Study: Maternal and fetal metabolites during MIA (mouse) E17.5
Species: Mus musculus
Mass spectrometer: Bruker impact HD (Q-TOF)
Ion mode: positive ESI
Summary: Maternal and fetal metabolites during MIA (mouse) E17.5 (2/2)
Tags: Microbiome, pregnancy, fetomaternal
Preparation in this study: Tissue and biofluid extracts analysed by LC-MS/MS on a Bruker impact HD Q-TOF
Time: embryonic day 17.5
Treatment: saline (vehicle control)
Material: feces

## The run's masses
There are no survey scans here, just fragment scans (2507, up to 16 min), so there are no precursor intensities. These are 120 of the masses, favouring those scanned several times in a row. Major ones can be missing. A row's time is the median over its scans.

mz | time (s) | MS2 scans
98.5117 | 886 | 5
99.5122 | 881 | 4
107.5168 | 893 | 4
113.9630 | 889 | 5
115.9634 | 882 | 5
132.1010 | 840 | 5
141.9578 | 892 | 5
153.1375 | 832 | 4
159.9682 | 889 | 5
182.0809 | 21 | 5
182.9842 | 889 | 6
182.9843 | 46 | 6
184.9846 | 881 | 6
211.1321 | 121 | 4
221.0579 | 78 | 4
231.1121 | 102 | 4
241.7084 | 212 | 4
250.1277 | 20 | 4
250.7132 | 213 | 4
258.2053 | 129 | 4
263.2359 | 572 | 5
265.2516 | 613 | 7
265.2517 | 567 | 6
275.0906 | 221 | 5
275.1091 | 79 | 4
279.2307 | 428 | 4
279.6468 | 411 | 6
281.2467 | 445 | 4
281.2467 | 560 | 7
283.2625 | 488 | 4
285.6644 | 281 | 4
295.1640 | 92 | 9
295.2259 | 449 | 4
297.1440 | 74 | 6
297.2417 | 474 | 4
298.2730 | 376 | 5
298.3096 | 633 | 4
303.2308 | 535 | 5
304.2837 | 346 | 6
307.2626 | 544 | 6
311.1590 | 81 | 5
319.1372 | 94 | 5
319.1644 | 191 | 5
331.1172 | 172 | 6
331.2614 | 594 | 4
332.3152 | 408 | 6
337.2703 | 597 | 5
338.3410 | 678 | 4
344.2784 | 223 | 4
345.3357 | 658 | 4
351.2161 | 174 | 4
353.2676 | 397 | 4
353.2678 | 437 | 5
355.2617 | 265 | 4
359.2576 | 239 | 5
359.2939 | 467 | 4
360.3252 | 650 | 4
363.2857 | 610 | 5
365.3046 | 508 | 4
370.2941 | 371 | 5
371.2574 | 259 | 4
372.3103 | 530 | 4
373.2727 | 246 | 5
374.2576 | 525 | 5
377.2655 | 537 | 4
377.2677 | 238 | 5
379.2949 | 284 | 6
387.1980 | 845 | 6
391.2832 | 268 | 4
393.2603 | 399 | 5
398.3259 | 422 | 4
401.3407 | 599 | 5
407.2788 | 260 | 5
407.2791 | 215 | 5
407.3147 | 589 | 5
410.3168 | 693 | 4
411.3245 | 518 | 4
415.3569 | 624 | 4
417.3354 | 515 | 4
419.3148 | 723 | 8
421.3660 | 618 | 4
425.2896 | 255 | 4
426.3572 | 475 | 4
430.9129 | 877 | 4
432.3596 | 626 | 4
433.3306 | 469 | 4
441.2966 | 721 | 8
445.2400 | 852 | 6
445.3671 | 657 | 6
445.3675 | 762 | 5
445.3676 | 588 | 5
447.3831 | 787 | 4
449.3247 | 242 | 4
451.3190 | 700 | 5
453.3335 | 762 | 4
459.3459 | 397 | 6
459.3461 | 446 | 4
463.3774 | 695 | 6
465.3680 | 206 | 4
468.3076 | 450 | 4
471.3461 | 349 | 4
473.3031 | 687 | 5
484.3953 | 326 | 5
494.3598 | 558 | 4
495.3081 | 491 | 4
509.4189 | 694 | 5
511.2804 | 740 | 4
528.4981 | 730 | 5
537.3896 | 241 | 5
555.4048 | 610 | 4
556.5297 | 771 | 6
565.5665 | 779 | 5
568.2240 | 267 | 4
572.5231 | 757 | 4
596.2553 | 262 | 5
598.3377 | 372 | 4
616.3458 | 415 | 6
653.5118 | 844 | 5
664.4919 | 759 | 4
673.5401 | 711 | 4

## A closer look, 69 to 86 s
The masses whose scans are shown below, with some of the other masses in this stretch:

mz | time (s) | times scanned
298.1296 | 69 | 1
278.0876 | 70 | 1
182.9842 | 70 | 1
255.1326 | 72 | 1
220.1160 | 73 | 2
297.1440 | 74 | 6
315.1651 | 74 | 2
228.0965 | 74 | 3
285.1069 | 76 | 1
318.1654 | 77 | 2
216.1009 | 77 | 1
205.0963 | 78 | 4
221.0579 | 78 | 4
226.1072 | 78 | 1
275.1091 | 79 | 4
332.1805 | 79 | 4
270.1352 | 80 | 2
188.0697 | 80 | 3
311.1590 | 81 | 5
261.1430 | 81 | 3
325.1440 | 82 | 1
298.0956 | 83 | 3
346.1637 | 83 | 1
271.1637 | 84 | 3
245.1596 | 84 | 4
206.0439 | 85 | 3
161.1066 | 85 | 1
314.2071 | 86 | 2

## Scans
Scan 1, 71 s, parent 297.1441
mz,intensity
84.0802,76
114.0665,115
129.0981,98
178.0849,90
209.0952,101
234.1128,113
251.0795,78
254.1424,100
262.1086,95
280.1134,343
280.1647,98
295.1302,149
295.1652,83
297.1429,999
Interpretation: Low-mass fragments fit 84.0802 C5H10N+. Possible markers: 84.0802 (lysine or pipecolate immonium). No confident formula. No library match.

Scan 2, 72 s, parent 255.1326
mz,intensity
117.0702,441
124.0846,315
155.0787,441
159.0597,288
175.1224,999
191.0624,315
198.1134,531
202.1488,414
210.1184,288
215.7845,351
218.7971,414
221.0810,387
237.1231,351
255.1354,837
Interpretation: Low-mass fragments fit 117.0702 C9H9+. No confident formula. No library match.

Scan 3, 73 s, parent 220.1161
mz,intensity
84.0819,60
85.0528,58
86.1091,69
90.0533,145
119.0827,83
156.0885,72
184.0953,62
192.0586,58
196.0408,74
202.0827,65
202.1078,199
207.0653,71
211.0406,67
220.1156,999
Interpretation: Precursor loses 2 H2O to 184.0953. No confident formula. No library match.

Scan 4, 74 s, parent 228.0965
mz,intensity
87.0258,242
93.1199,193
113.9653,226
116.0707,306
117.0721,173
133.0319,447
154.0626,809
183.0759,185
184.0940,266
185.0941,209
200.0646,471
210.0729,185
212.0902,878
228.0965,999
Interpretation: Precursor loses C2H4 to 200.0646, CH3NO to 183.0759. Low-mass fragments fit 116.0707 C5H10NO2+. No confident formula. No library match.

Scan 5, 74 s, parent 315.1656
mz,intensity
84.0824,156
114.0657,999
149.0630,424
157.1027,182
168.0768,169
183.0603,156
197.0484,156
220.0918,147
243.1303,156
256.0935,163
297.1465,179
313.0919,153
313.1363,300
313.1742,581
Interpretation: Low-mass fragments fit 114.0657 C4H8N3O+. No confident formula. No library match.

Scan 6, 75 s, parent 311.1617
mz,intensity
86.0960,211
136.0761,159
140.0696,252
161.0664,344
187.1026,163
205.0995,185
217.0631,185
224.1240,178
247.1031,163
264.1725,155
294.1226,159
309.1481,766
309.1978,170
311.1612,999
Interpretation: Low-mass fragments fit 86.0960 C5H12N+. Possible markers: 86.0960 (leucine or isoleucine immonium). No confident formula. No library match.

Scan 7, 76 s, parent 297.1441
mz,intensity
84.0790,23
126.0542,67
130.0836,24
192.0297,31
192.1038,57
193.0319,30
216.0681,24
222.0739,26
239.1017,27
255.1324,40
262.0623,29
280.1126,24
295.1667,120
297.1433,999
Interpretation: Best ion formula, uncertain: C14H21N2O5+. The call may need more than this one scan.

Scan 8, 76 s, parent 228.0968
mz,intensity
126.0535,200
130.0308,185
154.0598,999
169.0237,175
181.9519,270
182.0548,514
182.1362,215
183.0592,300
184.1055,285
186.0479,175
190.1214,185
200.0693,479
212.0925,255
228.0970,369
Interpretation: Precursor loses C2H6O to 182.0548, C3H9N to 169.0237. Low-mass fragments fit 169.0237 C6H5N2O4+, 154.0598 C6H8N3O2+. No confident formula. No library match.

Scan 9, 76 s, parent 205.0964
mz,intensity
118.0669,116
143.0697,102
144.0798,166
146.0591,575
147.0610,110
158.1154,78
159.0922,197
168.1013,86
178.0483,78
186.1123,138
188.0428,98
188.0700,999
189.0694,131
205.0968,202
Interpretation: Tentatively Tryptophan, NC(Cc1c[nH]c2ccccc12)C(=O)O (C11H12N2O2, [M+H]+). Likely class: Indoles and derivatives.
Assigned peaks: 144.0798: C10H10N+ loss of CH3NO2; 146.0591: C9H8NO+ loss of C2H5NO; 188.0700: C11H10NO2+ loss of NH3; 205.0968: precursor
Structure candidates for C11H12N2O2 [M+H]+, most likely first: Tryptophan, NC(Cc1c[nH]c2ccccc12)C(=O)O (0.57); something else (0.43)

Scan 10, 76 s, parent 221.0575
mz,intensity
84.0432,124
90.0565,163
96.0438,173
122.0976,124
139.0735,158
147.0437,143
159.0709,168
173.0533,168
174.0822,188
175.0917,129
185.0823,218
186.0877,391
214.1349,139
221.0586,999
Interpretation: Best ion formula, uncertain: C10H10ClN4+. The call may need more than this one scan. Some main peaks are unassigned, so the spectrum may be mixed.

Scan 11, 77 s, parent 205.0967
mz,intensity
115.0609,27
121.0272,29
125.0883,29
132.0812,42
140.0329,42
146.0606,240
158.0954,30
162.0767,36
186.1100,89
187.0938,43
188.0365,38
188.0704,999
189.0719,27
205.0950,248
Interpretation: Likely Tryptophan, NC(Cc1c[nH]c2ccccc12)C(=O)O (C11H12N2O2, [M+H]+). Likely class: Indoles and derivatives. A better scan would help confirm this.
Assigned peaks: 132.0812: C9H10N+ from *Cc1c[nH]c2ccccc12; 188.0704: C11H10NO2+ loss of NH3; 205.0950: precursor
Structure candidates for C11H12N2O2 [M+H]+, most likely first: Tryptophan, NC(Cc1c[nH]c2ccccc12)C(=O)O (0.87); something else (0.13)

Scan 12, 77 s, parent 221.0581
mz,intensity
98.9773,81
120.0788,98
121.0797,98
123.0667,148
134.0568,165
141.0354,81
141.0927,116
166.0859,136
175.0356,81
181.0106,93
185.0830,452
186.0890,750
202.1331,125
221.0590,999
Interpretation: Best ion formula, uncertain: C10H10ClN4+. The call may need more than this one scan.

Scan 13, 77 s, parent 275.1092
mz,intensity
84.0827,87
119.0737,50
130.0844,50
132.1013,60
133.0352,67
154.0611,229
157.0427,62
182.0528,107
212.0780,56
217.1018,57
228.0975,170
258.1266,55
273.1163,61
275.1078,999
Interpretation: Low-mass fragments fit 132.1013 C6H14NO2+. No confident formula. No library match.

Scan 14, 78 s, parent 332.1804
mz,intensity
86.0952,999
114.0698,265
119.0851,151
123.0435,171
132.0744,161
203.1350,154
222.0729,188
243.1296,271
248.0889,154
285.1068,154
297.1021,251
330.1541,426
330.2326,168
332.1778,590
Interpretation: Low-mass fragments fit 123.0435 C7H7O2+, 119.0851 C9H11+. No confident formula. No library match.

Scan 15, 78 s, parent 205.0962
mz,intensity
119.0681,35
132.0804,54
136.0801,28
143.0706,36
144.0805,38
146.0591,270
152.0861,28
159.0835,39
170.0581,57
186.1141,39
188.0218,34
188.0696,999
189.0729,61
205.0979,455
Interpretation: Likely Tryptophan, NC(Cc1c[nH]c2ccccc12)C(=O)O (C11H12N2O2, [M+H]+). Likely class: Indoles and derivatives. A better scan would help confirm this.
Assigned peaks: 132.0804: C9H10N+ from *Cc1c[nH]c2ccccc12; 146.0591: C9H8NO+ loss of C2H5NO; 188.0696: C11H10NO2+ loss of NH3; 205.0979: precursor
Structure candidates for C11H12N2O2 [M+H]+, most likely first: Tryptophan, NC(Cc1c[nH]c2ccccc12)C(=O)O (0.87); something else (0.13)

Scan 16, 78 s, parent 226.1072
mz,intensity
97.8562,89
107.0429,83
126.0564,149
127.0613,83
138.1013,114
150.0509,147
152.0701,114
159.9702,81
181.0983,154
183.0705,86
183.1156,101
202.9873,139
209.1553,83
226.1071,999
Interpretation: Best ion formula, uncertain: C11H16NO4+. The call may need more than this one scan.

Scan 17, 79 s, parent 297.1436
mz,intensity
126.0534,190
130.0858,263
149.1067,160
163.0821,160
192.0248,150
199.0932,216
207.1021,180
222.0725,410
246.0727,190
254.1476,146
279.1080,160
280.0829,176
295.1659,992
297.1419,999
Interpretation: Low-mass fragments fit 149.1067 C9H13N2+, 130.0858 C6H12NO2+. No confident formula. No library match.

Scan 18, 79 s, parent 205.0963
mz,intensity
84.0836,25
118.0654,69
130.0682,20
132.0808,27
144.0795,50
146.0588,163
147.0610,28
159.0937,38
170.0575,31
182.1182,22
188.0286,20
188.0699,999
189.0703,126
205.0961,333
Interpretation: Likely Tryptophan, NC(Cc1c[nH]c2ccccc12)C(=O)O (C11H12N2O2, [M+H]+). Likely class: Indoles and derivatives. A better scan would help confirm this.
Assigned peaks: 118.0654: C8H8N+ from *c1c[nH]c2ccccc12; 144.0795: C10H10N+ loss of CH3NO2; 146.0588: C9H8NO+ loss of C2H5NO; 188.0699: C11H10NO2+ loss of NH3; 205.0961: precursor
Structure candidates for C11H12N2O2 [M+H]+, most likely first: Tryptophan, NC(Cc1c[nH]c2ccccc12)C(=O)O (0.87); something else (0.13)

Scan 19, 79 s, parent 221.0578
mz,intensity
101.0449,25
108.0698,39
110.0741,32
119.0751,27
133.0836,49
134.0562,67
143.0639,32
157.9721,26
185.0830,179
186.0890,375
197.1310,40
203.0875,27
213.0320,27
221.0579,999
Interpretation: Best ion formula, uncertain: C10H10ClN4+. The call may need more than this one scan.
Assigned peaks: 186.0890: C10H10N4+•; 221.0579: precursor
Structure candidates for C10H9ClN4 [M+H]+, most likely first: 4-N-(6-chloropyridazin-3-yl)benzene-1,4-diamine, Nc1ccc(Nc2ccc(Cl)nn2)cc1 (0.05); Nc1ccc(Nc2nccc(Cl)n2)cc1 (in silico) (0.05); something else (0.90)

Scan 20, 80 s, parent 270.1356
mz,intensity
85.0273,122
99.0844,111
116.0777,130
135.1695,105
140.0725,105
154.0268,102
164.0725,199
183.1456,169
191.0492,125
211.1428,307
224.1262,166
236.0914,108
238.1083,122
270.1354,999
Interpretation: Precursor loses CH4O to 238.1083. No confident formula. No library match.

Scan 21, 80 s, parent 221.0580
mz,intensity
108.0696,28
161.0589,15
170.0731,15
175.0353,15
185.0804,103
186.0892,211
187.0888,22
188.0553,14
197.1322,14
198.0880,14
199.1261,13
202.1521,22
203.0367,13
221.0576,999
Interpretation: Best ion formula, uncertain: C10H10ClN4+. The call may need more than this one scan.
Assigned peaks: 186.0892: C10H10N4+•; 221.0576: precursor
Structure candidates for C10H9ClN4 [M+H]+, most likely first: 4-N-(6-chloropyridazin-3-yl)benzene-1,4-diamine, Nc1ccc(Nc2ccc(Cl)nn2)cc1 (0.05); Nc1ccc(Nc2nccc(Cl)n2)cc1 (in silico) (0.05); something else (0.90)

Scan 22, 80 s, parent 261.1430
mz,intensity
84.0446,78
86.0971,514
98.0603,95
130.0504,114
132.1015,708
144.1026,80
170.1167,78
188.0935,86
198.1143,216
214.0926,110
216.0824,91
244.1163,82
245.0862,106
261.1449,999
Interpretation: The ion is C11H21N2O5+. A better scan would help confirm this.

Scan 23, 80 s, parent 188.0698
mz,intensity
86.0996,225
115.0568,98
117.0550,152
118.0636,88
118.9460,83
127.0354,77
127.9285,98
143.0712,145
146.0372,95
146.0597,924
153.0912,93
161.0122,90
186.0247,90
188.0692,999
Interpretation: Elutes with scan 11, and the two masses fit one molecule, C11H12N2O2, as [M+H]+ there and [M+H-NH3]+ here. That would make the ion C11H10NO2+.
Assigned peaks: 146.0597: C9H8NO+ loss of C2H2O; 188.0692: precursor

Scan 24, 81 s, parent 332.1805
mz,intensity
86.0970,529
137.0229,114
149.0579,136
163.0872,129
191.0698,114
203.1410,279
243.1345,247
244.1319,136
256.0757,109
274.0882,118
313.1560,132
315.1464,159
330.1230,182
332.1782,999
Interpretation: No confident formula. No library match.

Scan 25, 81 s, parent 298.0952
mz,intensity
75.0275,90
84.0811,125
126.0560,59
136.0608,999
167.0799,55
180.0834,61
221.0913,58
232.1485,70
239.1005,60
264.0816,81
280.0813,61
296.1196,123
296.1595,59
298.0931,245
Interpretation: Tentatively 5'-methylthioadenosine, CSCC1OC(n2cnc3c(N)ncnc32)C(O)C1O (C11H15N5O3S, [M+H]+). A better scan would help confirm this.
Assigned peaks: 84.0811: C5H10N+; 136.0608: C5H6N5+; 298.0931: precursor
Structure candidates for C11H15N5O3S [M+H]+, most likely first: 5'-methylthioadenosine, CSCC1OC(n2cnc3c(N)ncnc32)C(O)C1O (0.59); something else (0.41)

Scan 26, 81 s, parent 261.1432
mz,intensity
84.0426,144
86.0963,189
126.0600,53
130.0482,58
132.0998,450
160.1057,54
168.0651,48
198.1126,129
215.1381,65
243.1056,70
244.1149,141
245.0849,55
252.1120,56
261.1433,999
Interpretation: The ion is C11H21N2O5+.

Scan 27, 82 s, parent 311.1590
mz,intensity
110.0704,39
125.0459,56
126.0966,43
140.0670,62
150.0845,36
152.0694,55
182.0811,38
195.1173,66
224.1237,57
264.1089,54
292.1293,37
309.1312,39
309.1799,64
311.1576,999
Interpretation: Best ion formula, uncertain: C15H23N2O5+. The call may need more than this one scan.

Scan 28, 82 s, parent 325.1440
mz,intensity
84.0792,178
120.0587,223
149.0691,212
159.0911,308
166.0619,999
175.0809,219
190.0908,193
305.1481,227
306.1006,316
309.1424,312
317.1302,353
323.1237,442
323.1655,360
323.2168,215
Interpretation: Low-mass fragments fit 159.0911 C10H11N2+. Possible markers: 159.0911 (tryptophan immonium). No confident formula. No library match.

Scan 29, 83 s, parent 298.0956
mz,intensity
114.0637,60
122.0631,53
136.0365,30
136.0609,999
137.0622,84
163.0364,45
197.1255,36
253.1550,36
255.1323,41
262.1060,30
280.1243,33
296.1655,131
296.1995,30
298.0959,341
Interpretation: Tentatively 5'-methylthioadenosine, CSCC1OC(n2cnc3c(N)ncnc32)C(O)C1O (C11H15N5O3S, [M+H]+). A better scan would help confirm this.
Assigned peaks: 122.0631: C4H12NOS+; 136.0609: C5H6N5+; 298.0959: precursor
Structure candidates for C11H15N5O3S [M+H]+, most likely first: 5'-methylthioadenosine, CSCC1OC(n2cnc3c(N)ncnc32)C(O)C1O (0.61); something else (0.39)

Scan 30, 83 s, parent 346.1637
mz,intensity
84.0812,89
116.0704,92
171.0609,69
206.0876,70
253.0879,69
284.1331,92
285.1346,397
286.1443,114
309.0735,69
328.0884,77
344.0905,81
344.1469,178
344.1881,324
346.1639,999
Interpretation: Low-mass fragments fit 116.0704 C5H10NO2+, 84.0812 C5H10N+. Possible markers: 84.0812 (lysine or pipecolate immonium). No confident formula. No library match.

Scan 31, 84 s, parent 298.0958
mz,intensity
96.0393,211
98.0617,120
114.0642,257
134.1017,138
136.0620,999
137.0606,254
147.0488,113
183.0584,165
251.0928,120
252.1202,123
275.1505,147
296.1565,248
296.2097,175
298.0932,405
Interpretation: The ion is C11H16N5O3S+. A better scan would help confirm this.

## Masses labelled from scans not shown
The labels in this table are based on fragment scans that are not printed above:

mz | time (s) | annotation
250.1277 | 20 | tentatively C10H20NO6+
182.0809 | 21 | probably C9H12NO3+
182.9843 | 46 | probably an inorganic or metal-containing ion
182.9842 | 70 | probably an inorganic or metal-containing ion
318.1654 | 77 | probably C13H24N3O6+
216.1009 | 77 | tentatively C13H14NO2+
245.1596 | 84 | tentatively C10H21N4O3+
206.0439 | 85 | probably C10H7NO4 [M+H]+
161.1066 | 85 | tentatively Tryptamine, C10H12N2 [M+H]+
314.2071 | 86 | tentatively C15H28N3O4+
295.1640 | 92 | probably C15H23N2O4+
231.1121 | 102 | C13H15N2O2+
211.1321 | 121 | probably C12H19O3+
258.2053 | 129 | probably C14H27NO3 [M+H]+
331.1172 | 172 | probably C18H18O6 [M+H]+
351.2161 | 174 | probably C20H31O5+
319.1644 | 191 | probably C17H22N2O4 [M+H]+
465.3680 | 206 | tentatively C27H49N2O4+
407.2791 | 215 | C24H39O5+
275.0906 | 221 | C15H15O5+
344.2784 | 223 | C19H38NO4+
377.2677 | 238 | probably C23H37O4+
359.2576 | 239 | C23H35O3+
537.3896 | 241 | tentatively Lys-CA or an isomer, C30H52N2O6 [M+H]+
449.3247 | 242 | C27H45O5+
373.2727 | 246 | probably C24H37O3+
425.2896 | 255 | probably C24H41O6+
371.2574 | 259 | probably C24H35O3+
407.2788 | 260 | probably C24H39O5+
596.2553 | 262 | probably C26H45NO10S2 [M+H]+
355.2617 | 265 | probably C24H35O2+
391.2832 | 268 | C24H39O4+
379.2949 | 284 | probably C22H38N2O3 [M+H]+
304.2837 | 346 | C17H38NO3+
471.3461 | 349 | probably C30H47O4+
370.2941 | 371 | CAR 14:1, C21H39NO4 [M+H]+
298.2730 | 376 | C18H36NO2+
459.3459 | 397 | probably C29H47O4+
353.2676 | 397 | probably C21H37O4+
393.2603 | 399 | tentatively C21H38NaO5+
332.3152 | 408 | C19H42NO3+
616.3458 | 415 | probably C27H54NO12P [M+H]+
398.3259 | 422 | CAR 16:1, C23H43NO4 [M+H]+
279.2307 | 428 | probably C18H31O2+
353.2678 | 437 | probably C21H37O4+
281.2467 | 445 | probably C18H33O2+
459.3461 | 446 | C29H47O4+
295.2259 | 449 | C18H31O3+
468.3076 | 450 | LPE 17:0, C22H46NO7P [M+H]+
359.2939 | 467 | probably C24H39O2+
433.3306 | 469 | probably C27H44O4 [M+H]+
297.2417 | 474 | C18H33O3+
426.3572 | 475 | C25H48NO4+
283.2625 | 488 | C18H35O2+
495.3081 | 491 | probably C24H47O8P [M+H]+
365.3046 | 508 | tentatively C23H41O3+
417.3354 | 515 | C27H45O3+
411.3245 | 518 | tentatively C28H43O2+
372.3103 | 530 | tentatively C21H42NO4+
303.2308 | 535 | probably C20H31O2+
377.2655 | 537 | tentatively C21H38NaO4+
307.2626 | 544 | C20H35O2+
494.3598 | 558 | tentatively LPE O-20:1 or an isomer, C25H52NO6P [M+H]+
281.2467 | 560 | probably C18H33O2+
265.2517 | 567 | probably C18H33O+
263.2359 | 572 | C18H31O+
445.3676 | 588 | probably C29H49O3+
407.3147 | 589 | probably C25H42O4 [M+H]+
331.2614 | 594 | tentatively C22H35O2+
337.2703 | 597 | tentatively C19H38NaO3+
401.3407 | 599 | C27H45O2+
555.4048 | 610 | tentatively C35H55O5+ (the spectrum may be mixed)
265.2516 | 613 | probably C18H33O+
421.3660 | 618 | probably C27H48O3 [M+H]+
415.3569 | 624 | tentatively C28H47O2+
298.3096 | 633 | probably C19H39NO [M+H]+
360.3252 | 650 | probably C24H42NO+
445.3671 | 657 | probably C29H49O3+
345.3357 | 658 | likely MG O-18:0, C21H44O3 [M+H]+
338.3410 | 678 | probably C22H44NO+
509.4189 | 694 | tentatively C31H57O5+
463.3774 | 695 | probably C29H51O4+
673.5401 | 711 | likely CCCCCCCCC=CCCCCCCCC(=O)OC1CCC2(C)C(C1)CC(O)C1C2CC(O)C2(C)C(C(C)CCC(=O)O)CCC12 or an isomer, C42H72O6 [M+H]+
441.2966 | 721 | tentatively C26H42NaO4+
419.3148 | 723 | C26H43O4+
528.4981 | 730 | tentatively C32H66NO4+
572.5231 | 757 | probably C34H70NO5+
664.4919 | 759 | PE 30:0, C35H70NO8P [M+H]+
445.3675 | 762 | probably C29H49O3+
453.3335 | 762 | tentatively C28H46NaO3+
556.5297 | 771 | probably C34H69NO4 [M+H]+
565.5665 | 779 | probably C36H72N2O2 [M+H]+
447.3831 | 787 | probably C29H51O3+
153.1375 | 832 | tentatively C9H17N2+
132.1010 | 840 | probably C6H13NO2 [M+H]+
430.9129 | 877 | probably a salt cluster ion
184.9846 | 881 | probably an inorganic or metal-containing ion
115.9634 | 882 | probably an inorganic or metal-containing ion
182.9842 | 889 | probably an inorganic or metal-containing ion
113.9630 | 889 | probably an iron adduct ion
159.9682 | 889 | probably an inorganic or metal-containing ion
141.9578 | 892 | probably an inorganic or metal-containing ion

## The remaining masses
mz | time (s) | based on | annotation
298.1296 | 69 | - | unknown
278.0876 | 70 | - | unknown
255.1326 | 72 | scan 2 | unknown
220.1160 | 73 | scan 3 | unknown
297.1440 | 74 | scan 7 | tentatively C14H21N2O5+
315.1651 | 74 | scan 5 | unknown
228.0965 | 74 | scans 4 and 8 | unknown
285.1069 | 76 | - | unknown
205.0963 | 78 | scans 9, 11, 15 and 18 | likely Tryptophan, C11H12N2O2 [M+H]+
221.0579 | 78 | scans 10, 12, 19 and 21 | tentatively C10H10ClN4+ (the spectrum may be mixed)
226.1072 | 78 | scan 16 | tentatively C11H16NO4+
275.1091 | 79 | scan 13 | unknown
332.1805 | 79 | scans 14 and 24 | unknown
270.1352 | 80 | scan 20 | unknown
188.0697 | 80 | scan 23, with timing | probably [M+H-NH3]+ of the molecule that gives 205.0963 (likely Tryptophan)
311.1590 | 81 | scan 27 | tentatively C15H23N2O5+
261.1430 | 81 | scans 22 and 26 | probably C11H21N2O5+
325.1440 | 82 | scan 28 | unknown
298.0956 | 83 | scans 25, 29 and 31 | tentatively 5'-methylthioadenosine, C11H15N5O3S [M+H]+
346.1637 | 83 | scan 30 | unknown
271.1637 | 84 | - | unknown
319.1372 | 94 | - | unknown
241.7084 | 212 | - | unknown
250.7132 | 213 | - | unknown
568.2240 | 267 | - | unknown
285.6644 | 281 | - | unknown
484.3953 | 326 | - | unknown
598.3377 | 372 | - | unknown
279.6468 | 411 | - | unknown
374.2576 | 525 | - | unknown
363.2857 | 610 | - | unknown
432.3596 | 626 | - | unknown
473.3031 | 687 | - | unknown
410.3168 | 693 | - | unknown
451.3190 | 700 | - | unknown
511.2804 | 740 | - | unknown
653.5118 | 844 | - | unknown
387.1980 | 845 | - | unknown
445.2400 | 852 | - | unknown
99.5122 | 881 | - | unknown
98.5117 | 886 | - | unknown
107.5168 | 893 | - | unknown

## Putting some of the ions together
- At 78 s, 2 masses probably come from one molecule, likely Tryptophan (C11H12N2O2): 205.0963 [M+H]+ and 188.0697 [M+H-NH3]+.